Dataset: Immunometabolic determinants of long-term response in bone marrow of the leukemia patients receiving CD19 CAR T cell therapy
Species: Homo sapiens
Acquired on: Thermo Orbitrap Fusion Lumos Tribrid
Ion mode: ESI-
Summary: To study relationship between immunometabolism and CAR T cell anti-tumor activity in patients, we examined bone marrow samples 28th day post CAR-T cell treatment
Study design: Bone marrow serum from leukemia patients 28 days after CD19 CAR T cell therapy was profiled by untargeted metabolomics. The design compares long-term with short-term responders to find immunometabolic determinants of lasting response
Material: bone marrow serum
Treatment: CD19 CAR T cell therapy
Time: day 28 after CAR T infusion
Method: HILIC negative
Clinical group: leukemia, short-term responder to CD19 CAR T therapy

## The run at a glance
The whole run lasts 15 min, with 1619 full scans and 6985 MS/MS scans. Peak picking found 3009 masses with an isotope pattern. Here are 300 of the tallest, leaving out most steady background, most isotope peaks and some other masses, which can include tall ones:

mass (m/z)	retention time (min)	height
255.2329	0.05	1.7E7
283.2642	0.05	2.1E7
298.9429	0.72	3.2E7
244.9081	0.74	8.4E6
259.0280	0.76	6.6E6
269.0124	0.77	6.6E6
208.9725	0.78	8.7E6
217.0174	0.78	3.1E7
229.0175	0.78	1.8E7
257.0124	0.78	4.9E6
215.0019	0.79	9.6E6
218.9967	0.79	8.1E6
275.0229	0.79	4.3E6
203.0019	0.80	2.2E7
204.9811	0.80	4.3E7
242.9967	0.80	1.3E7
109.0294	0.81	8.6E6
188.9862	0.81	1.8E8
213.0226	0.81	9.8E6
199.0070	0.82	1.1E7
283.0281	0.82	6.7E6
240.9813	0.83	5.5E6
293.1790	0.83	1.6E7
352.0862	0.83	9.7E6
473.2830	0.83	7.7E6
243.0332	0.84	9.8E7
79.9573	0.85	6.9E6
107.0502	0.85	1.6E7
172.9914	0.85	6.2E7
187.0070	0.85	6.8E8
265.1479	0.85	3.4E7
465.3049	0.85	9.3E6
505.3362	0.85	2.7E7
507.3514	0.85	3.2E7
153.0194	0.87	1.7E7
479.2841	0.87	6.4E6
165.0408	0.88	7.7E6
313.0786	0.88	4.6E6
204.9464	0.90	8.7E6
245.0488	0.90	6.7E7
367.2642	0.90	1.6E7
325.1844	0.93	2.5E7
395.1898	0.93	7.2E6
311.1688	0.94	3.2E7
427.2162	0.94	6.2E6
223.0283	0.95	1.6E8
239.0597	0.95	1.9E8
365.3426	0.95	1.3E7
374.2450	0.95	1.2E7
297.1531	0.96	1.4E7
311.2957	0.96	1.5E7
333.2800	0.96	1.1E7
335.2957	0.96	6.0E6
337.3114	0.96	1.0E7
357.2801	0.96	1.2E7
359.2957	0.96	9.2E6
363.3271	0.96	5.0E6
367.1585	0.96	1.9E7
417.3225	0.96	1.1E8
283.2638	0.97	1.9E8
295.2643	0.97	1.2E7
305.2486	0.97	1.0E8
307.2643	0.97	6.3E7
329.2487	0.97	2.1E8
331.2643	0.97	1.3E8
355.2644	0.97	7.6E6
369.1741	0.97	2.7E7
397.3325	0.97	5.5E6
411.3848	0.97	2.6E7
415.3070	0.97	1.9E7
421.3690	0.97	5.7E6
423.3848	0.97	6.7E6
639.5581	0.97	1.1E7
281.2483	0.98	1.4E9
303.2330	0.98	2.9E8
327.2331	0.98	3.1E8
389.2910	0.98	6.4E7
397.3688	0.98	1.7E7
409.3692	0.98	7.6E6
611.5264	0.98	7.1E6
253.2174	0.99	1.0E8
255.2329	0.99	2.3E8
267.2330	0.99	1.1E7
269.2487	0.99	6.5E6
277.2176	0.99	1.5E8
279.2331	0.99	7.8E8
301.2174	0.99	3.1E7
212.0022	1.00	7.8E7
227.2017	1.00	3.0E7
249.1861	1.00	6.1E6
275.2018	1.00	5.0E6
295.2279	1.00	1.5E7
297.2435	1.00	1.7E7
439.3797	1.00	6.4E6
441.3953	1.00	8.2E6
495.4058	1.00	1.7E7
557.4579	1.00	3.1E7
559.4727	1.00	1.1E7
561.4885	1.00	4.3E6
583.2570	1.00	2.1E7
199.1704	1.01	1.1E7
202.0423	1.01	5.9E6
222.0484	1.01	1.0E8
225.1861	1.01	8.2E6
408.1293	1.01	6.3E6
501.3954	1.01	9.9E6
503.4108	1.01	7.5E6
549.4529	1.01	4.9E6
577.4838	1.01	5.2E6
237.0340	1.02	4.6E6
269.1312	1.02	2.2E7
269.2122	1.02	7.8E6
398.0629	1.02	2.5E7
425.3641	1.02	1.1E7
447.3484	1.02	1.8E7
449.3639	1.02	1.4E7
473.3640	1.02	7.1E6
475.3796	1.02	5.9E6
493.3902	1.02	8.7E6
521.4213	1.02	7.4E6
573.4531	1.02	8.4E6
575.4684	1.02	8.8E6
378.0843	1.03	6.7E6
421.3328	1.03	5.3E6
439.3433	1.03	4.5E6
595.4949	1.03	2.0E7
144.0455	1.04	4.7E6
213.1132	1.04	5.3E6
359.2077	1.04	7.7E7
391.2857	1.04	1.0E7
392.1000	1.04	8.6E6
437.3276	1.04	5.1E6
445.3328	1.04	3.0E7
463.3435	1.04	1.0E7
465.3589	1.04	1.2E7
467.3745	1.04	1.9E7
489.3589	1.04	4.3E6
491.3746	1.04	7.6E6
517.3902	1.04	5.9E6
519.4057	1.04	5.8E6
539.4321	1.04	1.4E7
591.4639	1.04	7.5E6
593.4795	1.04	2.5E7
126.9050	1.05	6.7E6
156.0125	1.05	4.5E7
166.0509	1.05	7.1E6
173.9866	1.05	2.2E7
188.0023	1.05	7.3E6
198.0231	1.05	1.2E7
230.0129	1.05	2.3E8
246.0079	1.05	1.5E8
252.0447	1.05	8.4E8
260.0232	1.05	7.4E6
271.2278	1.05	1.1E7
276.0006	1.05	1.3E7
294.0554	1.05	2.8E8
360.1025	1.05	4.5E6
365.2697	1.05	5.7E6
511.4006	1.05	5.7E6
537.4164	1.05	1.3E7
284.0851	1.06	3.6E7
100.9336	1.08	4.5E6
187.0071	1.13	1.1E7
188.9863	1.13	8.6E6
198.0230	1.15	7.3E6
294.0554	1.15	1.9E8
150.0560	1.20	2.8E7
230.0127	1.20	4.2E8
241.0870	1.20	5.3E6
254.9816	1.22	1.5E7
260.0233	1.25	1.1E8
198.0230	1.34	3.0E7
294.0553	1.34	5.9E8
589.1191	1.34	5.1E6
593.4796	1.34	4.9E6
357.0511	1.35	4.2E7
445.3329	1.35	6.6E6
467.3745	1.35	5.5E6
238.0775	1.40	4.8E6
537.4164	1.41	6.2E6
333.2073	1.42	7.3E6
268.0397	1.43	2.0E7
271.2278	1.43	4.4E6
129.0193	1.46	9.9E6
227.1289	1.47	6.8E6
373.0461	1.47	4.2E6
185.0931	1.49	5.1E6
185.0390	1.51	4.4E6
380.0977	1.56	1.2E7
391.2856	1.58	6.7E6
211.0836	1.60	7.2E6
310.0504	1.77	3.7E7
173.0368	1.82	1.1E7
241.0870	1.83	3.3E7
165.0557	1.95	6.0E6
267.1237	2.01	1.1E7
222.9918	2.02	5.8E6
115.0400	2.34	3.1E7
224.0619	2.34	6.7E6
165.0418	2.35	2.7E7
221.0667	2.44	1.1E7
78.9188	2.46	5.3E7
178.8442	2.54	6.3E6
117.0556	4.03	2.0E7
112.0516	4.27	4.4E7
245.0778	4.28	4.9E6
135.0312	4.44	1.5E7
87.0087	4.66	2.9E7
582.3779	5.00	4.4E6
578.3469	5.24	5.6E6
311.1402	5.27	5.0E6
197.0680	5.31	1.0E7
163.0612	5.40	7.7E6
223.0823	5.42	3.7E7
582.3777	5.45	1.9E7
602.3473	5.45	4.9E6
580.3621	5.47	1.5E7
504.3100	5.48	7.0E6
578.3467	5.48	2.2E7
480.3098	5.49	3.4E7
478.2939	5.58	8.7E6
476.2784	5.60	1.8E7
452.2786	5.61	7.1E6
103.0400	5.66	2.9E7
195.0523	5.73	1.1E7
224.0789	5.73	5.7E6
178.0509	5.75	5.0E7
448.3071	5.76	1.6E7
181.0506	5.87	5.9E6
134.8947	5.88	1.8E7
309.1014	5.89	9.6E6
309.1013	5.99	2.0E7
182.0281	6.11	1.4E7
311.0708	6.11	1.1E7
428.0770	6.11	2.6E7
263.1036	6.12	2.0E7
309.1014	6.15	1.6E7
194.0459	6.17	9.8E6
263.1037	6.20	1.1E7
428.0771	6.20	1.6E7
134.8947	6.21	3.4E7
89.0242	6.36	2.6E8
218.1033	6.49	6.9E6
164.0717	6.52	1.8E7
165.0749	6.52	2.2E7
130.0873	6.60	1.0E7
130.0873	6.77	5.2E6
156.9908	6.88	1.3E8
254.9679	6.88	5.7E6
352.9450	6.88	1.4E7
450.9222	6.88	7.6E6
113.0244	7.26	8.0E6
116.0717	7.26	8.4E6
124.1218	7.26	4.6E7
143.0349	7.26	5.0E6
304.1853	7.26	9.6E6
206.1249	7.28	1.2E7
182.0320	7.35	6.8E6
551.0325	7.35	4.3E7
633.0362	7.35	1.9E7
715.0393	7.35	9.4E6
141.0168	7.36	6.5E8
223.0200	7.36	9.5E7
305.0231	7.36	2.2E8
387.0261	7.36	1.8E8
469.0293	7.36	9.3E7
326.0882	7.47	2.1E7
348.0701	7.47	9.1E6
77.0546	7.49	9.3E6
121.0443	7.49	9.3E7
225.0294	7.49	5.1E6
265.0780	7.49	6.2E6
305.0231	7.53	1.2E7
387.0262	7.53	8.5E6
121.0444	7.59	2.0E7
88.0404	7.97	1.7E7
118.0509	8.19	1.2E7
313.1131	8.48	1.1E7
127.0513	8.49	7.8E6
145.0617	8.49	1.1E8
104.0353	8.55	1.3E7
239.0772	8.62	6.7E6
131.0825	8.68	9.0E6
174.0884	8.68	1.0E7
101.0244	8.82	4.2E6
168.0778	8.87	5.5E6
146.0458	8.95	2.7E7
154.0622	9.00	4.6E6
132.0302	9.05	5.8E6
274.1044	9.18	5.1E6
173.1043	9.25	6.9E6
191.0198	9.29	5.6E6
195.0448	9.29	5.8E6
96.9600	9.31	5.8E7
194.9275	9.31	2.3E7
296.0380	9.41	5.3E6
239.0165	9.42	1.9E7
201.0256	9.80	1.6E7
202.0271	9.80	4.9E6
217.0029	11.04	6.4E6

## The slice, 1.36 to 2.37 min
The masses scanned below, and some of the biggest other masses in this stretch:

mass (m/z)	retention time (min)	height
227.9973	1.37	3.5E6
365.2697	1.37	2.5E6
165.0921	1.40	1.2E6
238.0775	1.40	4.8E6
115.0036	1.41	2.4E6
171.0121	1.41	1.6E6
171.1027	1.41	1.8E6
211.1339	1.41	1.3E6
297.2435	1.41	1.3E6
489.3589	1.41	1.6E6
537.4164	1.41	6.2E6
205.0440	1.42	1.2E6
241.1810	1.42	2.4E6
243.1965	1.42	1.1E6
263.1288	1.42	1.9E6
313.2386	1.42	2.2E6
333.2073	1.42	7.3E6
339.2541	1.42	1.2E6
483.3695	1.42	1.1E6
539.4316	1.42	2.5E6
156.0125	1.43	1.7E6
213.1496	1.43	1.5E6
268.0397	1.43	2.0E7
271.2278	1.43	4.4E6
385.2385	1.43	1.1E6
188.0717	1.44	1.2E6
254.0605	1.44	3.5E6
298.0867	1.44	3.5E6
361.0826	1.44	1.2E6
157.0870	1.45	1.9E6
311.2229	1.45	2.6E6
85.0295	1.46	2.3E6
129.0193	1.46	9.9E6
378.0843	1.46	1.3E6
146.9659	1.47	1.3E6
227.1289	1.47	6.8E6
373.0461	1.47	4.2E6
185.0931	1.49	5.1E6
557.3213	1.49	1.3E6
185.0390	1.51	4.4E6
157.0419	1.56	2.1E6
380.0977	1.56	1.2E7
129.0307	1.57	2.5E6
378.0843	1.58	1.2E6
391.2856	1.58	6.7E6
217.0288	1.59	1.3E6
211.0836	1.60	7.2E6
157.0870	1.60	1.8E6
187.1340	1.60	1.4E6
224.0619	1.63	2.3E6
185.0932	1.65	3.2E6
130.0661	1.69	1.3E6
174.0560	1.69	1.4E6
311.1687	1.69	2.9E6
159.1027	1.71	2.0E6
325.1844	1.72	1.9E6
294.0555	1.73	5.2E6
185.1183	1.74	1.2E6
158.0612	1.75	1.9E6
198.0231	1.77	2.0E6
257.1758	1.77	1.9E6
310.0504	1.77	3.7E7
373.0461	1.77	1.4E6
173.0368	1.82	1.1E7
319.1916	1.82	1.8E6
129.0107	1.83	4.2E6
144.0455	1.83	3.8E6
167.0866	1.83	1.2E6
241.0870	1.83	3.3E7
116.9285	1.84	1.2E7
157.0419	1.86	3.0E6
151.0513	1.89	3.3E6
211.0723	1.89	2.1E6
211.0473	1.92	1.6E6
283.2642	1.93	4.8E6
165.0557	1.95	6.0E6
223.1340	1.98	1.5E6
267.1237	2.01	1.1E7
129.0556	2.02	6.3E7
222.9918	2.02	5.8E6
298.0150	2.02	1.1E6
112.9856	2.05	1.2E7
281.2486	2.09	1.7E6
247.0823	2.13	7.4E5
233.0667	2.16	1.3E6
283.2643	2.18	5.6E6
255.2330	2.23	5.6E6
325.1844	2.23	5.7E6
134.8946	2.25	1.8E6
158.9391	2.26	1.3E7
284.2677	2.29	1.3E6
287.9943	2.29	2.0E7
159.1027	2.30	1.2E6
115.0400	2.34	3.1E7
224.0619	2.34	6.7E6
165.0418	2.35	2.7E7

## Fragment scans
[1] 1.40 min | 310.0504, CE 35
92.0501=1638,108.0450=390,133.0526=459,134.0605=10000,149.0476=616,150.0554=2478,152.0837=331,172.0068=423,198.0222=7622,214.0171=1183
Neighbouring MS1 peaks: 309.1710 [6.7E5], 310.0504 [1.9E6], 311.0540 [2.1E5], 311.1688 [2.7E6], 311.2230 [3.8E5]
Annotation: Ion C12H12N3O5S-, likely [M-H]- of C12H13N3O5S; structure open.
Peak assignments:
  92.0501 C6H6N-
  134.0605 C8H8NO-
  150.0554 C8H8NO2-
  172.0068 C6H6NO3S-
  198.0222 C8H8NO3S-
  214.0171 C8H8NO4S- (C4H4N2O lost)
Candidates for C12H13N3O5S [M-H]-, with the chance of each:
  N4-acetyl-5-hydroxysulfamethoxazole*, CC(=O)Nc1ccc(S(=O)(=O)Nc2cc(CO)on2)cc1 32%
  COc1cc(NS(=O)(=O)c2ccc(NC(C)=O)cc2)no1 (in silico) 3%
  not listed 65%

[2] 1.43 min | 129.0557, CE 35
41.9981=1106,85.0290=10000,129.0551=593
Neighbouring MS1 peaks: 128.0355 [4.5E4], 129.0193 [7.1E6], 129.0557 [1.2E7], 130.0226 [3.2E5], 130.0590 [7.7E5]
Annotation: Ion formula C6H9O3-; adduct and structure open.
Peak assignments:
  85.0290 C4H5O2- (C2H4O lost)
  129.0551 precursor

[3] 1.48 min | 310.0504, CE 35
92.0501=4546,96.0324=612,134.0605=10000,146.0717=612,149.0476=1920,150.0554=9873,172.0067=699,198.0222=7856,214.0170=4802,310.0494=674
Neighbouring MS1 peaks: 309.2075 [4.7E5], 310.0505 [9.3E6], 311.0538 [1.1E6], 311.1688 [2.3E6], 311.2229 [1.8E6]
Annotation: Ion C12H12N3O5S-, likely [M-H]- of C12H13N3O5S; structure open.
Peak assignments:
  92.0501 C6H6N-
  134.0605 C8H8NO-
  146.0717 C8H8N3-
  149.0476 C8H7NO2-•
  150.0554 C8H8NO2-
  172.0067 C6H6NO3S-
  198.0222 C8H8NO3S-
  214.0170 C8H8NO4S- (C4H4N2O lost)
  310.0494 precursor
Candidates for C12H13N3O5S [M-H]-, with the chance of each:
  N4-acetyl-5-hydroxysulfamethoxazole*, CC(=O)Nc1ccc(S(=O)(=O)Nc2cc(CO)on2)cc1 30%
  COc1cc(NS(=O)(=O)c2ccc(NC(C)=O)cc2)no1 (in silico) 3%
  not listed 67%

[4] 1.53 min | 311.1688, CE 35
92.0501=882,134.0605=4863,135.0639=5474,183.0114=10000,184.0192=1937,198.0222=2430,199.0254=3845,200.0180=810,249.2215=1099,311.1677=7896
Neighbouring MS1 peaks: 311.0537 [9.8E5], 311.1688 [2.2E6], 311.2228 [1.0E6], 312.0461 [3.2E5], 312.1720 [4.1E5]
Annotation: Ion C17H27O3S-, likely [M-H]- of C17H28O3S; structure open.

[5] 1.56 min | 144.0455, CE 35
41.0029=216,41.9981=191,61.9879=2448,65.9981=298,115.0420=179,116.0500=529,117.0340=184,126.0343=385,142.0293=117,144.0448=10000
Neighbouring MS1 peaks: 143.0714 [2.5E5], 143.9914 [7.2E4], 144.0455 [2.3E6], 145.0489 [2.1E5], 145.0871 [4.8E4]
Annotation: Ion formula C9H6NO-; adduct and structure open.

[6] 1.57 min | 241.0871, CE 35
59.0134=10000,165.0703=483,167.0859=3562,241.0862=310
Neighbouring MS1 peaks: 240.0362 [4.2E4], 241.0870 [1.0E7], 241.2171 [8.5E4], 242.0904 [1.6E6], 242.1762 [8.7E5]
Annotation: Likely 2-benzhydryloxyacetic acid, O=C(O)COC(c1ccccc1)c1ccccc1 (C15H14O3, [M-H]-). Likely class: Benzene and substituted derivatives.
Peak assignments:
  59.0134 C2H3O2- acetate or sugar cross-ring ion
  165.0703 C13H9- (*C(c1ccccc1)c1ccccc1)
  167.0859 C13H11- (*C(c1ccccc1)c1ccccc1)
  241.0862 precursor
Candidates for C15H14O3 [M-H]-, with the chance of each:
  2-benzhydryloxyacetic acid, O=C(O)COC(c1ccccc1)c1ccccc1 78%
  not listed 22%

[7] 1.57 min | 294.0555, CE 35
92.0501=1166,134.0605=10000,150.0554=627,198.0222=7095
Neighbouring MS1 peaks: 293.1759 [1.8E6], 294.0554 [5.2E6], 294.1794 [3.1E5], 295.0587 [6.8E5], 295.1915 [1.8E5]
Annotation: Tentatively Acetyl-sulfamethoxazole, CC(=O)Nc1ccc(S(=O)(=O)Nc2cc(C)on2)cc1 (C12H13N3O4S, [M-H]-).
Peak assignments:
  92.0501 C6H6N-
  134.0605 C8H8NO-
  150.0554 C8H8NO2-
  198.0222 C8H8NO3S- (C4H4N2O lost)
Candidates for C12H13N3O4S [M-H]-, with the chance of each:
  Acetyl-sulfamethoxazole, CC(=O)Nc1ccc(S(=O)(=O)Nc2cc(C)on2)cc1 53%
  not listed 47%

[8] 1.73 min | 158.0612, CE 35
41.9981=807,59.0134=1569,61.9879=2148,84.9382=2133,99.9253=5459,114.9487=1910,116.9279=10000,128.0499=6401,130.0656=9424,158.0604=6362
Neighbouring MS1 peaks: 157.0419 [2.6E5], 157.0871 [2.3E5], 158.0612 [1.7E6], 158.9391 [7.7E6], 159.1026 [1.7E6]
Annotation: Ion formula C10H8NO-; adduct and structure open. Some main peaks are unassigned, so the spectrum may be mixed.

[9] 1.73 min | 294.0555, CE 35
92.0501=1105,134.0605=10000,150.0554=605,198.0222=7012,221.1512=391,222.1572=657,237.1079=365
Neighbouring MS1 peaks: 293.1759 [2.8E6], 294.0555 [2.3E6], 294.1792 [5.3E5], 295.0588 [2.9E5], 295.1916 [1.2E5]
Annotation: Tentatively Acetyl-sulfamethoxazole, CC(=O)Nc1ccc(S(=O)(=O)Nc2cc(C)on2)cc1 (C12H13N3O4S, [M-H]-).
Peak assignments:
  92.0501 C6H6N-
  134.0605 C8H8NO-
  150.0554 C8H8NO2-
  198.0222 C8H8NO3S- (C4H4N2O lost)
Candidates for C12H13N3O4S [M-H]-, with the chance of each:
  Acetyl-sulfamethoxazole, CC(=O)Nc1ccc(S(=O)(=O)Nc2cc(C)on2)cc1 53%
  not listed 47%

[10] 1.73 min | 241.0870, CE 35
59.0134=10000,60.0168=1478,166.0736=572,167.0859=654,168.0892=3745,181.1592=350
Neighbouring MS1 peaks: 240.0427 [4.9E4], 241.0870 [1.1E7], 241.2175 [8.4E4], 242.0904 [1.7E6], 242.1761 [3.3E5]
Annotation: Best ion formula, uncertain: C15H13O3-.
Peak assignments:
  59.0134 C2H3O2-
  167.0859 C13H11- (C2H2O3 lost)
Candidates for C15H14O3 [M-H]-, with the chance of each:
  2-benzhydryloxyacetic acid, O=C(O)COC(c1ccccc1)c1ccccc1 15%
  not listed 85%

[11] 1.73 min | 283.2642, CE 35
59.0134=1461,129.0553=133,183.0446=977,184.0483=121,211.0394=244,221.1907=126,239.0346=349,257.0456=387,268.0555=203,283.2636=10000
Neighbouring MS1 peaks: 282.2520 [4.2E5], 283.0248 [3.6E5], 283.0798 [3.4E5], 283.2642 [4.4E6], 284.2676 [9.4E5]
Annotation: Ion formula C18H35O2-; adduct and structure open.

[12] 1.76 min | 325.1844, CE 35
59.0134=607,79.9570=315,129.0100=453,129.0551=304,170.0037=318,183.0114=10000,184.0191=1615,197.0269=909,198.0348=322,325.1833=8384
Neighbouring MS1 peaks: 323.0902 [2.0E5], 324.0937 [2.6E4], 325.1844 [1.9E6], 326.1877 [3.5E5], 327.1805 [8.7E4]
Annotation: [M-H]- of C18H30O3S; a weak lead is 4-dodecan-6-ylbenzenesulfonic acid, CCCCCCC(CCCCC)c1ccc(S(=O)(=O)O)cc1 or something close to it.
Peak assignments:
  59.0134 C2H3O2-
  183.0114 C8H7O3S-
  184.0191 C8H8O3S-•
  197.0269 C9H9O3S-
  325.1833 precursor

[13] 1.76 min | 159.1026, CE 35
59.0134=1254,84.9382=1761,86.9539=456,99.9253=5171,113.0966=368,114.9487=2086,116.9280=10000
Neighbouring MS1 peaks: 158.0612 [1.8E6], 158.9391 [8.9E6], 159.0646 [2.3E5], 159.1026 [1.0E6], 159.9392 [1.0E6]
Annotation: Ion formula C8H15O3-; adduct and structure open. Some main peaks are unassigned, so the spectrum may be mixed. The spectrum may be mixed.

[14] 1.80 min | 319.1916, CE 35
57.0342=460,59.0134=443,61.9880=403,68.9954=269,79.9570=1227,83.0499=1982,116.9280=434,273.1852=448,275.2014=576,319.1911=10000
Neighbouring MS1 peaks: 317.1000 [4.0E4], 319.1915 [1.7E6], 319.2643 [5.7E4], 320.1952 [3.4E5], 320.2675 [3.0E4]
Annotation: Best ion formula, uncertain: C19H27O4-.
Peak assignments:
  57.0342 C3H5O-
  59.0134 C2H3O2-
  83.0499 C5H7O-
  273.1852 C18H25O2- (CH2O2 lost)
  319.1911 precursor

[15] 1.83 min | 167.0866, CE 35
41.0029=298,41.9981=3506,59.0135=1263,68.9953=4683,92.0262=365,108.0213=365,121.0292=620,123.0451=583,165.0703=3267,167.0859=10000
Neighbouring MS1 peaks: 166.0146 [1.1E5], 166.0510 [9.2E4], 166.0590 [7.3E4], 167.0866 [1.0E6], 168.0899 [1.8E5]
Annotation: This mass peaks at the same time as that of scan 6, whose fragments include this mass, so it may be a piece formed before the scan. Going by this scan only: Best ion formula, uncertain: C13H11-.

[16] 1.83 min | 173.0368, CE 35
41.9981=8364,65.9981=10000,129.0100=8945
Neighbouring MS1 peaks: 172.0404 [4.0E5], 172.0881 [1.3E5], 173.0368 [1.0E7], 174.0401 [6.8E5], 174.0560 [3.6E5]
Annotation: Ion C6H6FN2O3-, likely [M-H]- of C6H7FN2O3; structure open.
Peak assignments:
  41.9981 CNO-
  65.9981 C3NO-
  129.0100 C4H2FN2O2- (C2H4O lost)
Candidates for C6H7FN2O3 [M-H]-, with the chance of each:
  CC(O)n1cc(F)c(=O)[nH]c1=O (in silico) 13%
  5-fluoro-1-(2-hydroxyethyl)pyrimidine-2,4-dione, O=c1[nH]c(=O)n(CCO)cc1F 12%
  O=c1[nH]c(OCCO)ncc1F (in silico) 3%
  not listed 72%

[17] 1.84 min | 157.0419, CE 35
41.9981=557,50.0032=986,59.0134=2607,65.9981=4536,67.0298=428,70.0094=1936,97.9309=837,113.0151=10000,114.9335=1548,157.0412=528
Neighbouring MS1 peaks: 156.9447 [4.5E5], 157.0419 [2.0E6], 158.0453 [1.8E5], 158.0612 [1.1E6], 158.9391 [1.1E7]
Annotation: Best ion formula, uncertain: C6H6FN2O2-.
Peak assignments:
  41.9981 CNO-
  50.0032 C3N-
  59.0134 C2H3O2- (C4H3FN2 lost)
  65.9981 C3NO- (C3H6FNO lost)
  67.0298 C3H3N2- (C3H3FO2 lost)
  70.0094 C3HFN- (C3H5NO2 lost)
  113.0151 C4H2FN2O- (C2H4O lost)
  157.0412 precursor

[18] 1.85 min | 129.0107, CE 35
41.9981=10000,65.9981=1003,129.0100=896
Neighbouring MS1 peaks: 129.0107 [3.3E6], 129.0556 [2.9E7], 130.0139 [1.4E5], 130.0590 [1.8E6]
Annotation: Comes out with scan 16, which has this ion among its fragments, so it may be a piece broken off in the ion source. Without that clue: 5-Fluorouracil, O=c1[nH]cc(F)c(=O)[nH]1; C4H3FN2O2, [M-H]-. No standard was run.
Peak assignments:
  41.9981 CNO- cyanate
  65.9981 C3NO- (CH2FNO lost)
  129.0100 precursor

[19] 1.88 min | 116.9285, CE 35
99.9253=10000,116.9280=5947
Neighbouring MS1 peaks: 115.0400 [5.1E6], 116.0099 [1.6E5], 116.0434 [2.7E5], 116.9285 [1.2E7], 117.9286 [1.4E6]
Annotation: Likely inorganic or metal-containing ion. This scan alone may not settle the call.

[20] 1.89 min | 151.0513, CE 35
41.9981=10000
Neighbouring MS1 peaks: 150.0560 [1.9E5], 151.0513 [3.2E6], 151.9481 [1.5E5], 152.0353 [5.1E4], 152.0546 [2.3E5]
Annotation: Ion C7H7N2O2-, likely [M-H]- of C7H8N2O2; structure open.
Peak assignments:
  41.9981 CNO-

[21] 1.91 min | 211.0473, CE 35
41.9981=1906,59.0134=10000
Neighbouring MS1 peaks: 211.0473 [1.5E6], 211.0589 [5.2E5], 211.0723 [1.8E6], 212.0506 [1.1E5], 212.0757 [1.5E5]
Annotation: Best ion formula, uncertain: C7H7N4O4-. The spectrum may be mixed.
Peak assignments:
  41.9981 CNO-
  59.0134 C2H3O2-

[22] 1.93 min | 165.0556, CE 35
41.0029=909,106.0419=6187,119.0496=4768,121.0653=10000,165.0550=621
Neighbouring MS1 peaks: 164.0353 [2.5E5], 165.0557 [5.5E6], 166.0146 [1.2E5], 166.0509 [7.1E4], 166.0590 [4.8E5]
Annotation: Ion formula C9H9O3-; adduct and structure open. Likely class: Phenylpropanoic acids.
Peak assignments:
  41.0029 C2HO-
  106.0419 C7H6O-•
  119.0496 C8H7O- (CH2O2 lost)
  121.0653 C8H9O- (CO2 lost)
  165.0550 precursor

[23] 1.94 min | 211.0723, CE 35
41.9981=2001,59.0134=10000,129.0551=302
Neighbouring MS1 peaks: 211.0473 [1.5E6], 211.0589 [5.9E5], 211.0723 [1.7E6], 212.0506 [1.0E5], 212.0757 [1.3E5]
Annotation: Appears at about the same time as scan 20, and together they fit one molecule, C7H8N2O2, as [M-H]- there and [M+CH3COO]- here. The ion is then C9H11N2O4-.
Peak assignments:
  41.9981 CNO-
  59.0134 C2H3O2-
Candidates for C9H12N2O4 [M-H]-, with the chance of each:
  2-(6-methyl-2,4-dioxo-1H-pyrimidin-5-yl)ethyl acetate, CC(=O)OCCc1c(C)[nH]c(=O)[nH]c1=O 15%
  not listed 85%

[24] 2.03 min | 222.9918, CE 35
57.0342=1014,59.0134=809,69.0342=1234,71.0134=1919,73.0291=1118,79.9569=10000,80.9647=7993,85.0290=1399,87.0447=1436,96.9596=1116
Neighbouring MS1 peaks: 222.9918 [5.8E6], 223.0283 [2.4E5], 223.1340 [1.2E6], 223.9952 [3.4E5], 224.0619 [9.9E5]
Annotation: Ion C6H7O7S-, likely [M-H]- of C6H8O7S; structure open.
Peak assignments:
  57.0342 C3H5O-
  59.0134 C2H3O2-
  69.0342 C4H5O-
  71.0134 C3H3O2-
  73.0291 C3H5O2-
  80.9647 HO3S-
  85.0290 C4H5O2-
  87.0447 C4H7O2-
  96.9596 HO4S-

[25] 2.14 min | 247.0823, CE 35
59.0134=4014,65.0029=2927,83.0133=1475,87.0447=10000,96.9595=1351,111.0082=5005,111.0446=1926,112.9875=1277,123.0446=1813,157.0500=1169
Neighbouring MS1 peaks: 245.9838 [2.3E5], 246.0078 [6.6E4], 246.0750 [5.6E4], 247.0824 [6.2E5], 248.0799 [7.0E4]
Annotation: Ion C10H15O7-, likely [M-H]- of C10H16O7; structure open. Likely class: Carboxylic acids and derivatives.
Peak assignments:
  59.0134 C2H3O2-
  65.0029 C4HO-
  83.0133 C4H3O2-
  87.0447 C4H7O2-
  111.0082 C5H3O3-
  111.0446 C6H7O2-
  112.9875 C4HO4-
  123.0446 C7H7O2-
  157.0500 C7H9O4- (C3H6O3 lost)
Candidates for C10H16O7 [M-H]-, with the chance of each:
  CCOC(=O)CC(O)(CC(=O)OCC)C(=O)O 49%
  5-ethoxy-3-ethoxycarbonyl-3-hydroxy-5-oxopentanoic acid, CCOC(=O)CC(O)(CC(=O)O)C(=O)OCC 19%
  not listed 32%

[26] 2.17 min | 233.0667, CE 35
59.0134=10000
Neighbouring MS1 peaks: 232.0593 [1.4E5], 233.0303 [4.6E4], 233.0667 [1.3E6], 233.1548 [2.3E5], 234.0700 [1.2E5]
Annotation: Ion formula C9H13O7-; adduct and structure open. This scan alone may not settle the call.
Peak assignments:
  59.0134 C2H3O2-

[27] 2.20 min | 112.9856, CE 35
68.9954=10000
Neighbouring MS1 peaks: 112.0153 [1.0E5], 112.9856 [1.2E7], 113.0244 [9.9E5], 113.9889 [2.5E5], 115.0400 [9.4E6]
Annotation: [M-H]- of C2HF3O2; a weak lead is Trifluoroacetic acid, O=C(O)C(F)(F)F or something close to it. Likely class: Carboxylic acids and derivatives.
Peak assignments:
  68.9954 CF3- (CO2 lost)
Candidates for C2HF3O2 [M-H]-, with the chance of each:
  Trifluoroacetic acid, O=C(O)C(F)(F)F 49%
  not listed 51%

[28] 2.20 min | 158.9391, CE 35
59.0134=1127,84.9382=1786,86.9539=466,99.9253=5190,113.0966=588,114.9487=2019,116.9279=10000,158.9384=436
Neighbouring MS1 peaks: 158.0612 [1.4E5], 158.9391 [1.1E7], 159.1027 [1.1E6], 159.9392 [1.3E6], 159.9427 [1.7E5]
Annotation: Likely inorganic or metal-containing ion.

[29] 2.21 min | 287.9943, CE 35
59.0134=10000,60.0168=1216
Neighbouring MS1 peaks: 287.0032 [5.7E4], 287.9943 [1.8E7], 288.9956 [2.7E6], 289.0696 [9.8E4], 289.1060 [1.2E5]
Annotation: Candidate ion formulas, none certain: C8H8N3O5P2- 0.39. Small ions: 59.0134 C2H3O2-.

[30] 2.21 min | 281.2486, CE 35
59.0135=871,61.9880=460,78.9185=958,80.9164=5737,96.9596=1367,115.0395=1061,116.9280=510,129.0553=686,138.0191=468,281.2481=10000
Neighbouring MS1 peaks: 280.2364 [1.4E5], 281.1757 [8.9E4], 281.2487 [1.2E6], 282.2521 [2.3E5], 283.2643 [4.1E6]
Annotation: Ion formula C18H33O2-; adduct and structure open.

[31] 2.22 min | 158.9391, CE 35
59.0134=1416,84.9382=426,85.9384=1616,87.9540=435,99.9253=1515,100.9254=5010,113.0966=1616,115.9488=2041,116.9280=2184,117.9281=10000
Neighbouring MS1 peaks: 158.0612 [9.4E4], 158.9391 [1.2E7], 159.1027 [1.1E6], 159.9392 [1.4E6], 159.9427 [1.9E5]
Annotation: Likely inorganic or metal-containing ion.

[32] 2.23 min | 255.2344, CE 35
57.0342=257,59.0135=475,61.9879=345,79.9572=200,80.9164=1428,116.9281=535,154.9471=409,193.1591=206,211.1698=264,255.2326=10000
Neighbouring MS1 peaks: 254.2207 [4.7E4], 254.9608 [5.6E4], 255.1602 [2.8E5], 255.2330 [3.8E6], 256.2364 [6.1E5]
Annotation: Small ions: 59.0135 C2H3O2-, 57.0342 C3H5O-.

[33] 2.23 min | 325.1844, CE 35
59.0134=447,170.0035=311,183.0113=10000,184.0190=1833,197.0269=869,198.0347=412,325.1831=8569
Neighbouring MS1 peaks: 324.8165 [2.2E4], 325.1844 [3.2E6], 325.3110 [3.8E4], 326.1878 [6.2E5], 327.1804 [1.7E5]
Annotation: [M-H]- of C18H30O3S; a weak lead is 4-dodecan-6-ylbenzenesulfonic acid, CCCCCCC(CCCCC)c1ccc(S(=O)(=O)O)cc1 or something close to it. Likely class: Benzene and substituted derivatives.
Peak assignments:
  59.0134 C2H3O2-
  183.0113 C8H7O3S-
  184.0190 C8H8O3S-•
  197.0269 C9H9O3S-
  325.1831 precursor

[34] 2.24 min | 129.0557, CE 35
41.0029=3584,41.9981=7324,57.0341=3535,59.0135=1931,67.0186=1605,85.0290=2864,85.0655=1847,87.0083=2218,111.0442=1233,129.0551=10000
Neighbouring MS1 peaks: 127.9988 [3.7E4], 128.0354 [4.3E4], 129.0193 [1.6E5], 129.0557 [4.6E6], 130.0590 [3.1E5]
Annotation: Ion formula C6H9O3-; adduct and structure open.
Peak assignments:
  41.0029 C2HO- (C4H8O2 lost)
  57.0341 C3H5O- (C3H4O2 lost)
  59.0135 C2H3O2- (C4H6O lost)
  67.0186 C4H3O- (C2H6O2 lost)
  85.0290 C4H5O2- (C2H4O lost)
  85.0655 C5H9O- (CO2 lost)
  87.0083 C3H3O3- (C3H6 lost)
  111.0442 C6H7O2- (H2O lost)
  129.0551 precursor

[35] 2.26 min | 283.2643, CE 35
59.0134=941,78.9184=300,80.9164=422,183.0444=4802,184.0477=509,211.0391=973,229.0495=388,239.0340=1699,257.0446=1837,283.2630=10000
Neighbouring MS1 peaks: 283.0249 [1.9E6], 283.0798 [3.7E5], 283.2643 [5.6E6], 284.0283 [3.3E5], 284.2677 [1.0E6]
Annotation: Ion C18H35O2-, likely [M-H]- of C18H36O2; structure open.

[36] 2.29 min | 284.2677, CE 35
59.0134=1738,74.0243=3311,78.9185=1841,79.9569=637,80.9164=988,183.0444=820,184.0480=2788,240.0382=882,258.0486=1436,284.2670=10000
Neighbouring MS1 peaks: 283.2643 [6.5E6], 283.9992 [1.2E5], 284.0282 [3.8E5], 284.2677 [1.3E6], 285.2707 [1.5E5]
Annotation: Best ion formula, uncertain: C18H35O2-. The selected precursor is its M+1 isotope peak.

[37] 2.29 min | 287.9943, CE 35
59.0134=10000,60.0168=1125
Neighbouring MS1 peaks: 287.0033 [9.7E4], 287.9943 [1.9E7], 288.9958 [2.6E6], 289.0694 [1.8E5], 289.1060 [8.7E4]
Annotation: Candidate ion formulas, none certain: C8H8N3O5P2- 0.15. Small ions: 59.0134 C2H3O2-.

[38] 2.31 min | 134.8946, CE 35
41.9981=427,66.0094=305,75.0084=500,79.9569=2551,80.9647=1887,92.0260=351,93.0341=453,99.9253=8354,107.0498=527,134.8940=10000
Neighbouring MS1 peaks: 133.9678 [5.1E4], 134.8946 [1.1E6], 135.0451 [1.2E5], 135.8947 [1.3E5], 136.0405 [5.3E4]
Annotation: Not annotated.

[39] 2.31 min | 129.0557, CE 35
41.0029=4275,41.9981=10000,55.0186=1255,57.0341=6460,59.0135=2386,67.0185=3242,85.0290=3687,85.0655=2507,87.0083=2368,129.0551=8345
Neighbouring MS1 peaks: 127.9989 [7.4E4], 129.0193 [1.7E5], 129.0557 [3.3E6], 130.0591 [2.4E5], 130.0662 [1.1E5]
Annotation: Ion formula C6H9O3-; adduct and structure open.
Peak assignments:
  41.0029 C2HO- (C4H8O2 lost)
  55.0186 C3H3O- (C3H6O2 lost)
  57.0341 C3H5O- (C3H4O2 lost)
  59.0135 C2H3O2- (C4H6O lost)
  67.0185 C4H3O- (C2H6O2 lost)
  85.0290 C4H5O2- (C2H4O lost)
  85.0655 C5H9O- (CO2 lost)
  87.0083 C3H3O3- (C3H6 lost)
  129.0551 precursor

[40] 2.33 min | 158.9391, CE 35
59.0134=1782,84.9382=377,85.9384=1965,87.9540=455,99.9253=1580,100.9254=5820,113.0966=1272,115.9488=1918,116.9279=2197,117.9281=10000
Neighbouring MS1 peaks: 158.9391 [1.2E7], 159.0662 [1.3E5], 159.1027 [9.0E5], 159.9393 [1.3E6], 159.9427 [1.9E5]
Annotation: Likely inorganic or metal-containing ion.

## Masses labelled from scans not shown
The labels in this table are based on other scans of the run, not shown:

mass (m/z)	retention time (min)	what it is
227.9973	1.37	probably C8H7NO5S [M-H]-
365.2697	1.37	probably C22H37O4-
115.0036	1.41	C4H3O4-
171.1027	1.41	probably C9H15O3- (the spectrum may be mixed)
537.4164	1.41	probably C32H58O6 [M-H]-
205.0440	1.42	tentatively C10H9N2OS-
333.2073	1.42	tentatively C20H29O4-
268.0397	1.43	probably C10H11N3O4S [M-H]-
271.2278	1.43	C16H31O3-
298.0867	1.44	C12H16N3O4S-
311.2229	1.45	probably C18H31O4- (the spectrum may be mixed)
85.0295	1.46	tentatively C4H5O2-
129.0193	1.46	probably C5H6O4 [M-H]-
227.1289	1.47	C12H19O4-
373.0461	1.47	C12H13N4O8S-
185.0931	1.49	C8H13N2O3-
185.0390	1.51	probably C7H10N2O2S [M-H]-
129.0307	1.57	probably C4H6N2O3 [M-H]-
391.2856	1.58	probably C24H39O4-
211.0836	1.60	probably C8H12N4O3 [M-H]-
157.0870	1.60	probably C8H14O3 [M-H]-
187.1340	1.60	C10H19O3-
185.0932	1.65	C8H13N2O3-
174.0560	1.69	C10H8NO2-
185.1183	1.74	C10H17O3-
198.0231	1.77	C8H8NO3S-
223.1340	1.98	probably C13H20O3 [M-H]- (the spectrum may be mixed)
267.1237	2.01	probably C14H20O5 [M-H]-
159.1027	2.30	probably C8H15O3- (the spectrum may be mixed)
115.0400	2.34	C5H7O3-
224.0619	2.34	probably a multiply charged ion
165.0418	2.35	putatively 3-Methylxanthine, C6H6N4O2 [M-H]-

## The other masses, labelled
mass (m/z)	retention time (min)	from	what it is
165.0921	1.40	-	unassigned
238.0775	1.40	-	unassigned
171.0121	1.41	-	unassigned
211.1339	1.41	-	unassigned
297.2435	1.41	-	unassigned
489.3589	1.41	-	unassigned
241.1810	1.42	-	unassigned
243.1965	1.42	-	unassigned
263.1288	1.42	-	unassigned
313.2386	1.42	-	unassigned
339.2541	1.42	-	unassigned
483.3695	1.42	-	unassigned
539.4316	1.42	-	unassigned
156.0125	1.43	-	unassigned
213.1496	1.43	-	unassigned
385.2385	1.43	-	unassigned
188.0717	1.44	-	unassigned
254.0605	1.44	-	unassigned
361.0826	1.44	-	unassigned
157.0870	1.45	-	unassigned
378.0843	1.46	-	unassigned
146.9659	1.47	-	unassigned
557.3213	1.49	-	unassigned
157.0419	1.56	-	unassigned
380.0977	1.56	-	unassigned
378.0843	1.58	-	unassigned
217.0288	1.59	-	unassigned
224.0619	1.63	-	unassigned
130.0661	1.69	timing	probably an in-source fragment of the molecule that gives 158.0612 (C10H8NO-)
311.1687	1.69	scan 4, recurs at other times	probably C17H28O3S [M-H]- (perhaps background, or a peak's tail)
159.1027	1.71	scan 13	probably C8H15O3- (the spectrum may be mixed)
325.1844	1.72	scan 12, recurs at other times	tentatively 4-dodecan-6-ylbenzenesulfonic acid or an isomer, C18H30O3S [M-H]-, usually a lab contaminant (perhaps background, or a peak's tail)
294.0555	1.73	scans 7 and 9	tentatively Acetyl-sulfamethoxazole, C12H13N3O4S [M-H]-
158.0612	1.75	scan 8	probably C10H8NO- (the spectrum may be mixed)
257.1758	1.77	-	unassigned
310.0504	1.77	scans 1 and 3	probably C12H13N3O5S [M-H]-
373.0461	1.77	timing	probably [M+NO3]- of the molecule that gives 310.0504 (C12H13N3O5S)
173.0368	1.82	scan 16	probably C6H7FN2O3 [M-H]-
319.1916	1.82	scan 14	tentatively C19H27O4-
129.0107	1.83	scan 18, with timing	5-Fluorouracil, C4H3FN2O2 [M-H]-, though it may just be an in-source fragment of the molecule that gives 173.0368 (C6H7FN2O3)
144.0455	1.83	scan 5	probably C9H6NO-
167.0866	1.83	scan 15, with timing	C13H11-, probably an in-source fragment of the molecule that gives 241.0870 (likely 2-benzhydryloxyacetic acid)
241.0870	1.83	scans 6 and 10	likely 2-benzhydryloxyacetic acid, C15H14O3 [M-H]-
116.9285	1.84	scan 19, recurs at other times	probably an inorganic or metal-containing ion (perhaps background, or a peak's tail)
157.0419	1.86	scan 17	tentatively C6H6FN2O2-
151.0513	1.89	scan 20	probably C7H8N2O2 [M-H]-
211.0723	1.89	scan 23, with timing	probably [M+CH3COO]- of the molecule that gives 151.0513 (C7H8N2O2)
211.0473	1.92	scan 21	tentatively C7H7N4O4- (the spectrum may be mixed)
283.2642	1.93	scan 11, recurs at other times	probably C18H35O2- (perhaps background, or a peak's tail)
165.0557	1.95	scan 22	C9H9O3-
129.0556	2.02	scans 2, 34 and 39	C6H9O3-
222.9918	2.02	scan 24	probably C6H8O7S [M-H]-
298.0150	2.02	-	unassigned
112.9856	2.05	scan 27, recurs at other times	tentatively Trifluoroacetic acid or an isomer, C2HF3O2 [M-H]-, usually a lab contaminant (perhaps background, or a peak's tail)
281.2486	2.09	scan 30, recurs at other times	probably C18H33O2- (perhaps background, or a peak's tail)
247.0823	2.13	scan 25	probably C10H16O7 [M-H]-
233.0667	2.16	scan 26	probably C9H13O7-
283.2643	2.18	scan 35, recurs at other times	probably C18H36O2 [M-H]- (perhaps background, or a peak's tail)
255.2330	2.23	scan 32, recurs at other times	unassigned (perhaps background, or a peak's tail)
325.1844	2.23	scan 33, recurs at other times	tentatively 4-dodecan-6-ylbenzenesulfonic acid or an isomer, C18H30O3S [M-H]-, usually a lab contaminant (perhaps background, or a peak's tail)
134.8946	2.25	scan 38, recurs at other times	unassigned (perhaps background, or a peak's tail)
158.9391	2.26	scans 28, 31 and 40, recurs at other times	probably an inorganic or metal-containing ion (perhaps background, or a peak's tail)
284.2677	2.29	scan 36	perhaps an isotope peak of C18H35O2-
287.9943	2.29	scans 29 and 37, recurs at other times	unassigned (perhaps background, or a peak's tail)

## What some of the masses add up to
- At 1.77 min, 2 masses probably come from one molecule, C12H13N3O5S: 310.0504 [M-H]- and 373.0461 [M+NO3]-.
- At 1.83 min, 2 masses probably come from one molecule, likely 2-benzhydryloxyacetic acid (C15H14O3): 241.0870 [M-H]- and 167.0866 fragment.
- At 1.89 min, 2 masses probably come from one molecule, C7H8N2O2: 151.0513 [M-H]- and 211.0723 [M+CH3COO]-.